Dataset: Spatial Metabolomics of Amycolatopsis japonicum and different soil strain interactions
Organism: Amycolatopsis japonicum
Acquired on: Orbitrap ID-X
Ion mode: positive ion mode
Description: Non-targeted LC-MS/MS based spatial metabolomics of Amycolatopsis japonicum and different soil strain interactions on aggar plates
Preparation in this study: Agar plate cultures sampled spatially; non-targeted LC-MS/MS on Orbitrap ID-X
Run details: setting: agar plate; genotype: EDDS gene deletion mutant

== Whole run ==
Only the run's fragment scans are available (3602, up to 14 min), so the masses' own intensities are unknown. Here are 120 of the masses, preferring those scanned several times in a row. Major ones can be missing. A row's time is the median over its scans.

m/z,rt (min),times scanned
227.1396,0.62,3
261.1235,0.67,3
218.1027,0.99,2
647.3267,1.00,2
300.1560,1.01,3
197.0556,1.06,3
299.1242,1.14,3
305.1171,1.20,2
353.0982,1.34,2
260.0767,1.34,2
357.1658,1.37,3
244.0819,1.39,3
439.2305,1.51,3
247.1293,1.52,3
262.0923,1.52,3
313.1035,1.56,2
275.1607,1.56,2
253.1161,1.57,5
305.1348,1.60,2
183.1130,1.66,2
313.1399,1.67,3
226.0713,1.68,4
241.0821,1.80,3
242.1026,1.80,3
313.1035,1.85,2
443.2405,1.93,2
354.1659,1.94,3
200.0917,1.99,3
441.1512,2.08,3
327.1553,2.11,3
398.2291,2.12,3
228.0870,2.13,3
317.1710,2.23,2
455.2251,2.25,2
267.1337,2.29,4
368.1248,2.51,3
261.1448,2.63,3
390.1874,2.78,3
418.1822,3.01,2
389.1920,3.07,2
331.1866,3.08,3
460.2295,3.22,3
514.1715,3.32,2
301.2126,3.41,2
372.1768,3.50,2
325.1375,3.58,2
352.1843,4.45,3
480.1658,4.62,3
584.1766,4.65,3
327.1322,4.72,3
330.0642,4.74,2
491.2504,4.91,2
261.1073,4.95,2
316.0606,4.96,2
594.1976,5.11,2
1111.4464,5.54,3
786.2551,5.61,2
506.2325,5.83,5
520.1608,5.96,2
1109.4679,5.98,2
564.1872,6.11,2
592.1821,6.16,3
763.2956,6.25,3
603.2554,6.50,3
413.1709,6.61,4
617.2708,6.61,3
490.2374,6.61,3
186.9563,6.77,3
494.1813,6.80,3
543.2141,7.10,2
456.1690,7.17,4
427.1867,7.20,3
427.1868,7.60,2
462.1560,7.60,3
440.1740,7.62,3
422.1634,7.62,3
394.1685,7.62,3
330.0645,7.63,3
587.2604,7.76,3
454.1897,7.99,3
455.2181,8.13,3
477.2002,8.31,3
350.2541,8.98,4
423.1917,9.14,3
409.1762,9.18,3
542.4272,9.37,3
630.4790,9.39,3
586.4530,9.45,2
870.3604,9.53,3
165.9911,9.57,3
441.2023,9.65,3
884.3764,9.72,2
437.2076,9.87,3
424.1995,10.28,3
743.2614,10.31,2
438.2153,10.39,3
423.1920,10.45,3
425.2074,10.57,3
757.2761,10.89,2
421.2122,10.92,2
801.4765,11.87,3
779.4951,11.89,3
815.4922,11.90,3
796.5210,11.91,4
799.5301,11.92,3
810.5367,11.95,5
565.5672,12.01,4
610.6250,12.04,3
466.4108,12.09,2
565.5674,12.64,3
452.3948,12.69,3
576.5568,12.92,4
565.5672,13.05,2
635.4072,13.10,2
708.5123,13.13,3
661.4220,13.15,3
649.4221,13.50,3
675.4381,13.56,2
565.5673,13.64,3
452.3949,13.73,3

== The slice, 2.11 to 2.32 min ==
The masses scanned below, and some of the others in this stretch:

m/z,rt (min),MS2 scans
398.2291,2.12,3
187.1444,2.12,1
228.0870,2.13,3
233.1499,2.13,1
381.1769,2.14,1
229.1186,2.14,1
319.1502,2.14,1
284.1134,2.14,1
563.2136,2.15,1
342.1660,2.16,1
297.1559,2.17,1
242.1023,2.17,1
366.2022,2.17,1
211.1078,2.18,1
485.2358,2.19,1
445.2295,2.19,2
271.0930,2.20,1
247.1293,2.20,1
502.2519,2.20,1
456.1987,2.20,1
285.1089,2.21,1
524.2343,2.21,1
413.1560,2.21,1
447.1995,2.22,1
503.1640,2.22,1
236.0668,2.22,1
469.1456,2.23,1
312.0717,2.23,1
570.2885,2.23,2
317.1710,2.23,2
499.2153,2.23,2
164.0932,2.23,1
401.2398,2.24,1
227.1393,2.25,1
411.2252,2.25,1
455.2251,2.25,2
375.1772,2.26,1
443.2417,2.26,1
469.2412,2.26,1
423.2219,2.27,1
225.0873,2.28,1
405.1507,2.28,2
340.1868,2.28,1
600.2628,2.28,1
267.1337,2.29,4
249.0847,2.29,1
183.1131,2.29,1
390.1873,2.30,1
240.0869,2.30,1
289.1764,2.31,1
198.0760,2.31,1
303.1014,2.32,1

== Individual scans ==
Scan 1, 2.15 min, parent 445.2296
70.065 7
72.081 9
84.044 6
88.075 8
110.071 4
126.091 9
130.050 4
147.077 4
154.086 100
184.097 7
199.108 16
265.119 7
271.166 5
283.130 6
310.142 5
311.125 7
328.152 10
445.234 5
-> Likely formula C19H32N4O8 ([M+H]+, ion C19H33N4O8+). (p = 0.90). Likely class: Polypeptides. A better scan would help confirm this.
Peak assignments: 70.065: C4H8N+; 72.081: C4H10N+; 84.044: C4H6NO+; 88.075: C4H10NO+; 126.091: C7H12NO+; 130.050: C5H8NO3+; 154.086: C8H12NO2+; 184.097: C9H14NO3+; 199.108: C9H15N2O3+; 265.119: C13H17N2O4+; 271.166: C13H23N2O4+; 445.234: C19H33N4O8+ precursor
Candidates for C19H32N4O8 [M+H]+, with the chance of each: CC(C)C(NC(=O)C1CCCN1C(=O)C(CCC(=O)O)NC(=O)C(N)C(C)O)C(=O)O (in silico), p=0.13; something else, p=0.87

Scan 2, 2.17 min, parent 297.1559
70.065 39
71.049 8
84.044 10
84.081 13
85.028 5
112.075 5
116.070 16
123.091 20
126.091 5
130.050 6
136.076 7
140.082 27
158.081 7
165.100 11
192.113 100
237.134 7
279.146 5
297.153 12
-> Likely formula C13H20N4O4 ([M+H]+, ion C13H21N4O4+). (p = 0.91). Likely class: Carboxylic acids and derivatives.
Peak assignments: 70.065: C4H8N+; 71.049: C4H7O+; 84.044: C4H6NO+; 84.081: C5H10N+; 85.028: C4H5O2+; 112.075: C6H10NO+; 116.070: C5H10NO2+; 123.091: C7H11N2+; 126.091: C7H12NO+; 130.050: C5H8NO3+; 136.076: C8H10NO+; 140.082: C6H10N3O+; 158.081: C7H12NO3+; 192.113: C10H14N3O+; 237.134: C11H17N4O2+ (C2H4O2 lost); 279.146: C13H19N4O3+ (H2O lost); 297.153: C13H21N4O4+ precursor
Candidates for C13H20N4O4 [M+H]+, with the chance of each: CC(=O)NC(CCCNc1nc(C)c(O)c(C)n1)C(=O)O (in silico), p=0.12; CC(=O)NC(CCCNc1nc(C)cc(CO)n1)C(=O)O (in silico), p=0.08; something else, p=0.80

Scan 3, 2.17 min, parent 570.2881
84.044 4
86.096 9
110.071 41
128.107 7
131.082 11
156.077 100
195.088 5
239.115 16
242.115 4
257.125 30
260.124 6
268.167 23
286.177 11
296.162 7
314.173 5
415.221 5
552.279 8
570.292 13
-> Likely formula C24H39N7O9 ([M+H]+, ion C24H40N7O9+). (p = 0.98). Likely class: Polypeptides.
Peak assignments: 84.044: C4H6NO+; 86.096: C5H12N+; 110.071: C5H8N3+; 128.107: C7H14NO+; 131.082: C5H11N2O2+; 156.077: C6H10N3O2+; 195.088: C8H11N4O2+; 242.115: C11H12N7+; 257.125: C10H17N4O4+; 268.167: C15H24O4+•; 296.162: C15H18N7+; 570.292: C24H40N7O9+ precursor

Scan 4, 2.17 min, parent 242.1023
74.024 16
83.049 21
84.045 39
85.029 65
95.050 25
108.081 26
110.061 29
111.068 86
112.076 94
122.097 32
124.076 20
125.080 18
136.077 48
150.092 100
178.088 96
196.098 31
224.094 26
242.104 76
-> Neutral losses: C5H8O4 to 110.061. Fragments with one fitting formula: 95.050 C6H7O+, 85.029 C4H5O2+, 84.045 C4H6NO+, 83.049 C5H7O+, 74.024 C2H4NO2+. Possible markers: 84.045 (glutamate or glutamine fragment). No formula scored well. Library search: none.

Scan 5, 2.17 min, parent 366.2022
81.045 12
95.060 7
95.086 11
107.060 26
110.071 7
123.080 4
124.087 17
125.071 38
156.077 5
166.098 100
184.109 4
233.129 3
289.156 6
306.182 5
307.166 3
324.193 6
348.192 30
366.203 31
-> Likely formula C18H27N3O5 ([M+H]+, ion C18H28N3O5+). A better scan would help confirm this. (p = 0.79).
Peak assignments: 81.045: C4H5N2+; 95.060: C5H7N2+; 95.086: C7H11+; 107.060: C6H7N2+; 110.071: C5H8N3+; 123.080: C8H11O+; 124.087: C6H10N3+; 125.071: C6H9N2O+; 156.077: C6H10N3O2+; 166.098: C8H12N3O+; 184.109: C8H14N3O2+; 289.156: C16H21N2O3+ (C2H7NO2 lost); 348.192: C18H26N3O4+ (H2O lost); 366.203: C18H28N3O5+ precursor
Candidates for C18H27N3O5 [M+H]+, with the chance of each: Phe-Thr-Val, CC(C)C(NC(=O)C(NC(=O)C(N)Cc1ccccc1)C(C)O)C(=O)O, p=0.12; Phe-Ser-Ile, CCC(C)C(NC(=O)C(CO)NC(=O)C(N)Cc1ccccc1)C(=O)O, p=0.06; Phe-Ile-Ser, CCC(C)C(NC(=O)C(N)Cc1ccccc1)C(=O)NC(CO)C(=O)O, p=0.06; Phe-Ser-Leu, CC(C)CC(NC(=O)C(CO)NC(=O)C(N)Cc1ccccc1)C(=O)O, p=0.06; Phe-Leu-Ser, CC(C)CC(NC(=O)C(N)Cc1ccccc1)C(=O)NC(CO)C(=O)O, p=0.04; something else, p=0.66

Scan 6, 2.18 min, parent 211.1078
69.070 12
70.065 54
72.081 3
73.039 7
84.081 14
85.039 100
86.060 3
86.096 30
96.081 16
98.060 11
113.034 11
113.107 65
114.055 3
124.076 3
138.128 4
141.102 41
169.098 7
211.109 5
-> Ion formula C10H15N2O3+; adduct and structure open. (p = 0.99). Likely class: Carboxylic acids and derivatives.
Peak assignments: 69.070: C5H9+; 70.065: C4H8N+; 73.039: C2H5N2O+; 84.081: C5H10N+; 85.039: C3H5N2O+; 86.096: C5H12N+; 96.081: C6H10N+; 98.060: C5H8NO+; 113.034: C4H5N2O2+ (C6H10O lost); 113.107: C6H13N2+ (C4H2O3 lost); 141.102: C7H13N2O+ (C3H2O2 lost); 169.098: C8H13N2O2+ (C2H2O lost); 211.109: C10H15N2O3+ precursor

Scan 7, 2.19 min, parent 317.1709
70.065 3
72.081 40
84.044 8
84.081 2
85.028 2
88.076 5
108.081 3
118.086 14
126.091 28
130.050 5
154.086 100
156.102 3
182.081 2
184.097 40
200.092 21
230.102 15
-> Likely formula C14H24N2O6 ([M+H]+, ion C14H25N2O6+). (p = 0.99). Likely class: Carboxylic acids and derivatives.
Peak assignments: 72.081: C4H10N+; 84.044: C4H6NO+; 88.076: C4H10NO+; 118.086: C5H12NO2+; 126.091: C7H12NO+; 130.050: C5H8NO3+; 154.086: C8H12NO2+; 184.097: C9H14NO3+; 200.092: C9H14NO4+; 230.102: C10H16NO5+ (C4H9NO lost)

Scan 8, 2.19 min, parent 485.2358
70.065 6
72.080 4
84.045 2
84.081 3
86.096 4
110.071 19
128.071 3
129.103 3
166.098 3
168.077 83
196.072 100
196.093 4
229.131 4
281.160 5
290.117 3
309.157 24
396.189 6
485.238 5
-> Fragments with one fitting formula: 168.077 C7H10N3O2+, 110.071 C5H8N3+, 70.065 C4H8N+. Possible markers: 110.071 (histidine immonium). No formula scored well. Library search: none.

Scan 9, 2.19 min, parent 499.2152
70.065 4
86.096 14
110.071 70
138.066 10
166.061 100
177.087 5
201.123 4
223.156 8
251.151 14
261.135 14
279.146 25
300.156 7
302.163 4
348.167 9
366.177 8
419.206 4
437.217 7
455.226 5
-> Likely formula C20H30N6O9 ([M+H]+, ion C20H31N6O9+). (p = 0.96). Likely class: Polypeptides.
Peak assignments: 70.065: C4H8N+; 86.096: C5H12N+; 110.071: C5H8N3+; 138.066: C6H8N3O+; 166.061: C7H8N3O2+; 201.123: C9H17N2O3+; 223.156: C11H19N4O+; 251.151: C12H19N4O2+; 261.135: C13H17N4O2+; 279.146: C15H21NO4+•; 348.167: C16H22N5O4+; 366.177: C16H24N5O5+; 455.226: C19H31N6O7+ (CO2 lost)

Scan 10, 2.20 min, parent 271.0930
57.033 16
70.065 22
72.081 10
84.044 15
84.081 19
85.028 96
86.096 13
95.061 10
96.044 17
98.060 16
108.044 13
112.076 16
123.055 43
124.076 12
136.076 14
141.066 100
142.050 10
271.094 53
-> Ion formula C11H15N2O6+; adduct and structure open. (p = 0.96).
Peak assignments: 57.033: C3H5O+; 70.065: C4H8N+; 72.081: C4H10N+; 84.044: C4H6NO+; 84.081: C5H10N+; 85.028: C4H5O2+; 86.096: C5H12N+; 95.061: C5H7N2+; 96.044: C5H6NO+; 98.060: C5H8NO+; 108.044: C6H6NO+; 112.076: C6H10NO+; 123.055: C6H7N2O+; 124.076: C7H10NO+; 136.076: C8H10NO+; 141.066: C6H9N2O2+; 142.050: C6H8NO3+; 271.094: C11H15N2O6+ precursor

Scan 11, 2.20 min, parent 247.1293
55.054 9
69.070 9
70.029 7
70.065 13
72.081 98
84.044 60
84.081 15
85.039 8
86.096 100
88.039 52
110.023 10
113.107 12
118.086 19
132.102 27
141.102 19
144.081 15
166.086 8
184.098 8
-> Likely formula C10H18N2O5 ([M+H]+, ion C10H19N2O5+). (p = 0.97). Likely class: Carboxylic acids and derivatives.
Peak assignments: 55.054: C4H7+; 69.070: C5H9+; 70.029: C3H4NO+; 70.065: C4H8N+; 72.081: C4H10N+; 84.044: C4H6NO+; 84.081: C5H10N+; 85.039: C3H5N2O+; 86.096: C5H12N+; 88.039: C3H6NO2+; 110.023: C5H4NO2+; 113.107: C6H13N2+; 118.086: C5H12NO2+; 132.102: C6H14NO2+; 141.102: C7H13N2O+; 166.086: C9H12NO2+; 184.098: C9H14NO3+ (CH5NO2 lost)
Candidates for C10H18N2O5 [M+H]+, with the chance of each: gamma-glutamylvaline, CC(C)C(NC(=O)CCC(N)C(=O)O)C(=O)O, p=0.25; H-glu-val-oh, CC(C)C(NC(=O)C(N)CCC(=O)O)C(=O)O, p=0.07; Asp-Ile, CCC(C)C(NC(=O)C(N)CC(=O)O)C(=O)O, p=0.05; 2-amino-5-[[(1S)-1-carboxybutyl]amino]-5-oxopentanoic acid, CCCC(NC(=O)CCC(N)C(=O)O)C(=O)O, p=0.04; something else, p=0.59

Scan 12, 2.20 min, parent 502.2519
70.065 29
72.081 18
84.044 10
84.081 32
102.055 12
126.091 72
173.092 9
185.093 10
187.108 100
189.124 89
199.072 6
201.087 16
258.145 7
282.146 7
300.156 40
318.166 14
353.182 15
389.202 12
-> Likely formula C21H35N5O9 ([M+H]+, ion C21H36N5O9+). A better scan would help confirm this. (p = 0.79).
Peak assignments: 70.065: C4H8N+; 72.081: C4H10N+; 84.044: C4H6NO+; 84.081: C5H10N+; 102.055: C4H8NO2+; 126.091: C7H12NO+; 173.092: C7H13N2O3+; 185.093: C8H13N2O3+; 187.108: C8H15N2O3+; 189.124: C8H17N2O3+; 199.072: C8H11N2O4+; 201.087: C8H13N2O4+; 258.145: C11H20N3O4+; 300.156: C13H22N3O5+; 318.166: C13H24N3O6+; 389.202: C16H29N4O7+

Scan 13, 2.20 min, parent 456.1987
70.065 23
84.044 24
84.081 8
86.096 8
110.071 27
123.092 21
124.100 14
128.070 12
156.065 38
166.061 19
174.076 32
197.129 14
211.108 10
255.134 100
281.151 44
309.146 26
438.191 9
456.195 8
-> Fragments with one fitting formula: 156.065 C7H10NO3+, 128.070 C6H10NO2+, 123.092 C7H11N2+, 110.071 C5H8N3+, 86.096 C5H12N+, 84.081 C5H10N+, 84.044 C4H6NO+, 70.065 C4H8N+. Possible markers: 110.071 (histidine immonium), 84.044 (glutamate or glutamine fragment), 70.065 (proline immonium). No formula scored well. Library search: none.

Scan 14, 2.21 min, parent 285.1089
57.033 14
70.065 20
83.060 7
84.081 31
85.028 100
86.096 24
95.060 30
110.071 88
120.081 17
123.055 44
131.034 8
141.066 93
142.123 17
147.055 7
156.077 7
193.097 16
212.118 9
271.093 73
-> Neutral losses: C6H10O5 to 123.055. Fragments with one fitting formula: 156.077 C6H10N3O2+, 142.123 C8H16NO+, 141.066 C6H9N2O2+, 131.034 C5H7O4+, 123.055 C6H7N2O+, 120.081 C8H10N+, 110.071 C5H8N3+, 95.060 C5H7N2+, 86.096 C5H12N+, 85.028 C4H5O2+, 84.081 C5H10N+, 83.060 C4H7N2+, 70.065 C4H8N+, 57.033 C3H5O+. Possible markers: 120.081 (phenylalanine immonium), 110.071 (histidine immonium), 86.096 (leucine or isoleucine immonium). No formula scored well. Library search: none.

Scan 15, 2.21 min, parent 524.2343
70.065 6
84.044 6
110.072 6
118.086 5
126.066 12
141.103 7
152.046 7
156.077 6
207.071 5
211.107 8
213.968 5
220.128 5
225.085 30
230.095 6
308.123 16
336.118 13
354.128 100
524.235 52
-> Comes out with scan 12, and together they fit one molecule, C21H35N5O9, as [M+H]+ there and [M+Na]+ here. That would make the ion C21H35N5NaO9+.
Peak assignments: 70.065: C4H8N+; 84.044: C4H6NO+; 110.072: C5H8N3+; 118.086: C5H12NO2+; 126.066: C5H8N3O+; 141.103: C7H13N2O+; 152.046: C6H6N3O2+; 156.077: C6H10N3O2+; 211.107: C10H15N2O3+; 220.128: C8H18N3O4+; 225.085: C8H14N2NaO4+; 308.123: C14H21NaO6+•; 524.235: C21H35N5NaO9+ precursor

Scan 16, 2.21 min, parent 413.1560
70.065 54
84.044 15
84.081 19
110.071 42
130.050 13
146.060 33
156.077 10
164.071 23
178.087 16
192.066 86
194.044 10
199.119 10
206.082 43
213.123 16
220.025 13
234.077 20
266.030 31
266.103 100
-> Fragments with one fitting formula: 156.077 C6H10N3O2+, 130.050 C5H8NO3+, 110.071 C5H8N3+, 84.081 C5H10N+, 84.044 C4H6NO+, 70.065 C4H8N+. Possible markers: 110.071 (histidine immonium), 84.081 (lysine or pipecolate immonium), 84.044 (glutamate or glutamine fragment). No formula scored well. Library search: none.

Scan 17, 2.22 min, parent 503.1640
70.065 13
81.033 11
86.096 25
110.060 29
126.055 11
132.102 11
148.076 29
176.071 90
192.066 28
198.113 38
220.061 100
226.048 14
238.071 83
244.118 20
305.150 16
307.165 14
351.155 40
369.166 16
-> Ion formula probably C17H32N2O13P+. (p = 0.70).
Peak assignments: 70.065: C4H8N+; 81.033: C5H5O+; 86.096: C5H12N+; 110.060: C6H8NO+; 126.055: C6H8NO2+; 132.102: C6H14NO2+; 148.076: C9H10NO+; 176.071: C10H10NO2+; 192.066: C10H10NO3+; 198.113: C10H16NO3+; 220.061: C11H10NO4+; 226.048: C6H13NO6P+; 238.071: C11H12NO5+; 244.118: C11H18NO5+; 307.165: C16H23N2O4+; 369.166: C15H30O8P+
Candidates for C17H31N2O13P [M+H]+, with the chance of each: CC(C)CC(NC(=O)CCC(NCC(=O)C(O)C(O)C(O)COP(=O)(O)O)C(=O)O)C(=O)O (in silico), p=0.08; CCC(C)C(NC(=O)CCC(NCC(=O)C(O)C(O)C(O)COP(=O)(O)O)C(=O)O)C(=O)O (in silico), p=0.04; something else, p=0.88

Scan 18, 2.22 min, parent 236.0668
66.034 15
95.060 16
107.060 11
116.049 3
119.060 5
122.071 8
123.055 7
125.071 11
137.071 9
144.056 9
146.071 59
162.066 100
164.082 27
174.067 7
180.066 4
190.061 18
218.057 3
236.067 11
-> Likely formula C10H9N3O4 ([M+H]+, ion C10H10N3O4+). (p = 0.98).
Peak assignments: 66.034: C4H4N+; 95.060: C5H7N2+; 107.060: C6H7N2+; 119.060: C7H7N2+; 122.071: C6H8N3+; 123.055: C6H7N2O+; 137.071: C7H9N2O+ (C3HNO3 lost); 144.056: C8H6N3+ (C2H4O4 lost); 146.071: C8H8N3+ (C2H2O4 lost); 162.066: C8H8N3O+ (C2H2O3 lost); 164.082: C8H10N3O+ (C2O3 lost); 174.067: C9H8N3O+ (CH2O3 lost); 190.061: C9H8N3O2+ (CH2O2 lost); 236.067: C10H10N3O4+ precursor

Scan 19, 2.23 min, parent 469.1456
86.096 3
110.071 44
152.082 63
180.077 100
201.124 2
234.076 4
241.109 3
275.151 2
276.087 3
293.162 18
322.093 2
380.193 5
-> Ion formula probably C20H25N2O11+. A better scan would help confirm this.

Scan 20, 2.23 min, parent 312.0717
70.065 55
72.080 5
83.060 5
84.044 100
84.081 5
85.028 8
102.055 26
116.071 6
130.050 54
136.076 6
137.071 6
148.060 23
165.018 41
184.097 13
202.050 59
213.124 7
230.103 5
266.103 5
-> Ion formula C13H14NO8+; adduct and structure open. (p = 1.00). Likely class: Carboxylic acids and derivatives.
Peak assignments: 70.065: C4H8N+; 84.044: C4H6NO+; 84.081: C5H10N+; 85.028: C4H5O2+; 102.055: C4H8NO2+; 116.071: C5H10NO2+; 130.050: C5H8NO3+; 136.076: C8H10NO+; 148.060: C5H10NO4+; 165.018: C8H5O4+; 202.050: C11H8NO3+

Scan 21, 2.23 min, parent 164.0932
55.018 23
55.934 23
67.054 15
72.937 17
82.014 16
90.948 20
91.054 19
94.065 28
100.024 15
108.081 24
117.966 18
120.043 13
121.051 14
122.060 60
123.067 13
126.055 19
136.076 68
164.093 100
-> Ion formula probably C7H10N5+. This spectrum alone may not be enough to confirm it.

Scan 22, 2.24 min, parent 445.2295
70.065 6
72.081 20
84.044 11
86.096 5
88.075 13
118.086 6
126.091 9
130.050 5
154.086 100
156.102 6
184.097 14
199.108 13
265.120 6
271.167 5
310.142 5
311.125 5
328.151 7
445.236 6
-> Likely formula C19H32N4O8 ([M+H]+, ion C19H33N4O8+). A better scan would help confirm this. (p = 0.86).
Peak assignments: 70.065: C4H8N+; 72.081: C4H10N+; 84.044: C4H6NO+; 86.096: C5H12N+; 88.075: C4H10NO+; 118.086: C5H12NO2+; 126.091: C7H12NO+; 130.050: C5H8NO3+; 154.086: C8H12NO2+; 156.102: C8H14NO2+; 184.097: C9H14NO3+; 199.108: C9H15N2O3+
Candidates for C19H32N4O8 [M+H]+, with the chance of each: CC(C)C(NC(=O)C1CCCN1C(=O)C(CCC(=O)O)NC(=O)C(N)C(C)O)C(=O)O (in silico), p=0.13; something else, p=0.87

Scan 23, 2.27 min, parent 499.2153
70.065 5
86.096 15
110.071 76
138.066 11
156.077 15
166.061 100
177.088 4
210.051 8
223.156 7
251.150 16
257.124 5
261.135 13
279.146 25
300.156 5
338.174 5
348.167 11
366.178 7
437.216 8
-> Likely formula C20H30N6O9 ([M+H]+, ion C20H31N6O9+). (p = 0.96). Likely class: Polypeptides.
Peak assignments: 70.065: C4H8N+; 86.096: C5H12N+; 110.071: C5H8N3+; 138.066: C6H8N3O+; 156.077: C6H10N3O2+; 166.061: C7H8N3O2+; 210.051: C8H8N3O4+; 223.156: C11H19N4O+; 251.150: C12H19N4O2+; 257.124: C10H17N4O4+; 261.135: C13H17N4O2+; 348.167: C16H22N5O4+; 366.178: C16H24N5O5+; 437.216: C19H29N6O6+ (CH2O3 lost)

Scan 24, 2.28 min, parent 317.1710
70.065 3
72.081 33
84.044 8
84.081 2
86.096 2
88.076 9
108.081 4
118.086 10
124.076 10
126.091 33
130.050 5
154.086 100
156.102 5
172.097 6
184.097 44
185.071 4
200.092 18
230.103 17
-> Likely formula C14H24N2O6 ([M+H]+, ion C14H25N2O6+). (p = 0.98). Likely class: Carboxylic acids and derivatives.
Peak assignments: 72.081: C4H10N+; 84.044: C4H6NO+; 88.076: C4H10NO+; 118.086: C5H12NO2+; 124.076: C7H10NO+; 126.091: C7H12NO+; 130.050: C5H8NO3+; 154.086: C8H12NO2+; 156.102: C8H14NO2+; 172.097: C8H14NO3+; 184.097: C9H14NO3+; 185.071: C11H9N2O+; 200.092: C9H14NO4+; 230.103: C10H16NO5+ (C4H9NO lost)

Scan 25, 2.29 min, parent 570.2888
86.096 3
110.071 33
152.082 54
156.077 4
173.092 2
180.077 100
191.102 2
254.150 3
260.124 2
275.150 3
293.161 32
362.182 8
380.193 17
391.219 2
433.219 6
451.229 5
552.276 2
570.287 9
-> Ion formula probably C24H40N7O9+. (p = 0.51).
Peak assignments: 110.071: C5H8N3+; 152.082: C7H10N3O+; 156.077: C6H10N3O2+; 180.077: C8H10N3O2+; 293.161: C14H21N4O3+; 451.229: C20H31N6O6+; 570.287: C24H40N7O9+ precursor

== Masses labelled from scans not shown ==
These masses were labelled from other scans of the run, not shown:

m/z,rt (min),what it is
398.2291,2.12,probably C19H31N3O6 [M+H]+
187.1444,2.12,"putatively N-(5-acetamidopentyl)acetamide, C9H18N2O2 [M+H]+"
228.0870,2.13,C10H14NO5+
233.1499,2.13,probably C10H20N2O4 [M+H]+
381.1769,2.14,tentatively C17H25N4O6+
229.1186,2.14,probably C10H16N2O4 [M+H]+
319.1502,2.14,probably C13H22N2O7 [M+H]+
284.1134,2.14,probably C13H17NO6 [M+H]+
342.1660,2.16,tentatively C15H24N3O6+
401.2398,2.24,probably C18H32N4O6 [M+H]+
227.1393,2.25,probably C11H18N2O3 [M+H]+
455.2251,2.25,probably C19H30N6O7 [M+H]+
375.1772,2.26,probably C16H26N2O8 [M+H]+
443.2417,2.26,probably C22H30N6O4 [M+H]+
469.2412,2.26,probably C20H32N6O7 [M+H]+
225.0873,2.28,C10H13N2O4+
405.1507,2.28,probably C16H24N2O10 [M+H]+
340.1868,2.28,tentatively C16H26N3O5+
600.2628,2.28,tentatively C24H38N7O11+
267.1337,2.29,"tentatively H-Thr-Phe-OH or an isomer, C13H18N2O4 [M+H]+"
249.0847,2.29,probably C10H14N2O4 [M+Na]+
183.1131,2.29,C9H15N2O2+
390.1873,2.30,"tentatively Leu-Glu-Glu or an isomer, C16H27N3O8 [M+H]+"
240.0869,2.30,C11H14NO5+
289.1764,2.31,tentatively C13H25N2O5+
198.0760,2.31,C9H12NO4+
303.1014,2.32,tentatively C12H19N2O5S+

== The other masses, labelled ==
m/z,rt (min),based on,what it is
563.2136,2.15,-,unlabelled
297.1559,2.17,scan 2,probably C13H20N4O4 [M+H]+
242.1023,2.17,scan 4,unlabelled
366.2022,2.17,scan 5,probably C18H27N3O5 [M+H]+
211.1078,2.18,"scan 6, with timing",probably [M+H-2H2O]+ of the molecule that gives 247.1293 (C10H18N2O5)
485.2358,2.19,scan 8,unlabelled
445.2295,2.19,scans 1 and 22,probably C19H32N4O8 [M+H]+
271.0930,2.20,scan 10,C11H15N2O6+
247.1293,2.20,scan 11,probably C10H18N2O5 [M+H]+
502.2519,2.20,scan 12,probably C21H35N5O9 [M+H]+
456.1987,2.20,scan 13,unlabelled
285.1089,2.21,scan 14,unlabelled
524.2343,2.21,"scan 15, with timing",probably [M+Na]+ of the molecule that gives 502.2519 (C21H35N5O9)
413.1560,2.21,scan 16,unlabelled
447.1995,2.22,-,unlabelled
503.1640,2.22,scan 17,tentatively C17H32N2O13P+
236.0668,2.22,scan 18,probably C10H9N3O4 [M+H]+
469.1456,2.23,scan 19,tentatively C20H25N2O11+
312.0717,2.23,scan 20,C13H14NO8+
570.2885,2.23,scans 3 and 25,probably C24H39N7O9 [M+H]+
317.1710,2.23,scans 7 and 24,probably C14H24N2O6 [M+H]+
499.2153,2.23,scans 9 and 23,probably C20H30N6O9 [M+H]+
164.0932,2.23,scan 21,tentatively C7H10N5+
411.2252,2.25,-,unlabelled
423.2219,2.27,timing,probably [M+Na]+ of the molecule that gives 401.2398 (C18H32N4O6)

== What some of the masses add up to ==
- At 2.20 min, 2 masses probably come from one molecule, C10H18N2O5: 247.1293 [M+H]+ and 211.1078 [M+H-2H2O]+.
- At 2.20 min, 2 masses probably come from one molecule, C21H35N5O9: 502.2519 [M+H]+ and 524.2343 [M+Na]+.
- At 2.24 min, 2 masses probably come from one molecule, C18H32N4O6: 401.2398 [M+H]+ and 423.2219 [M+Na]+.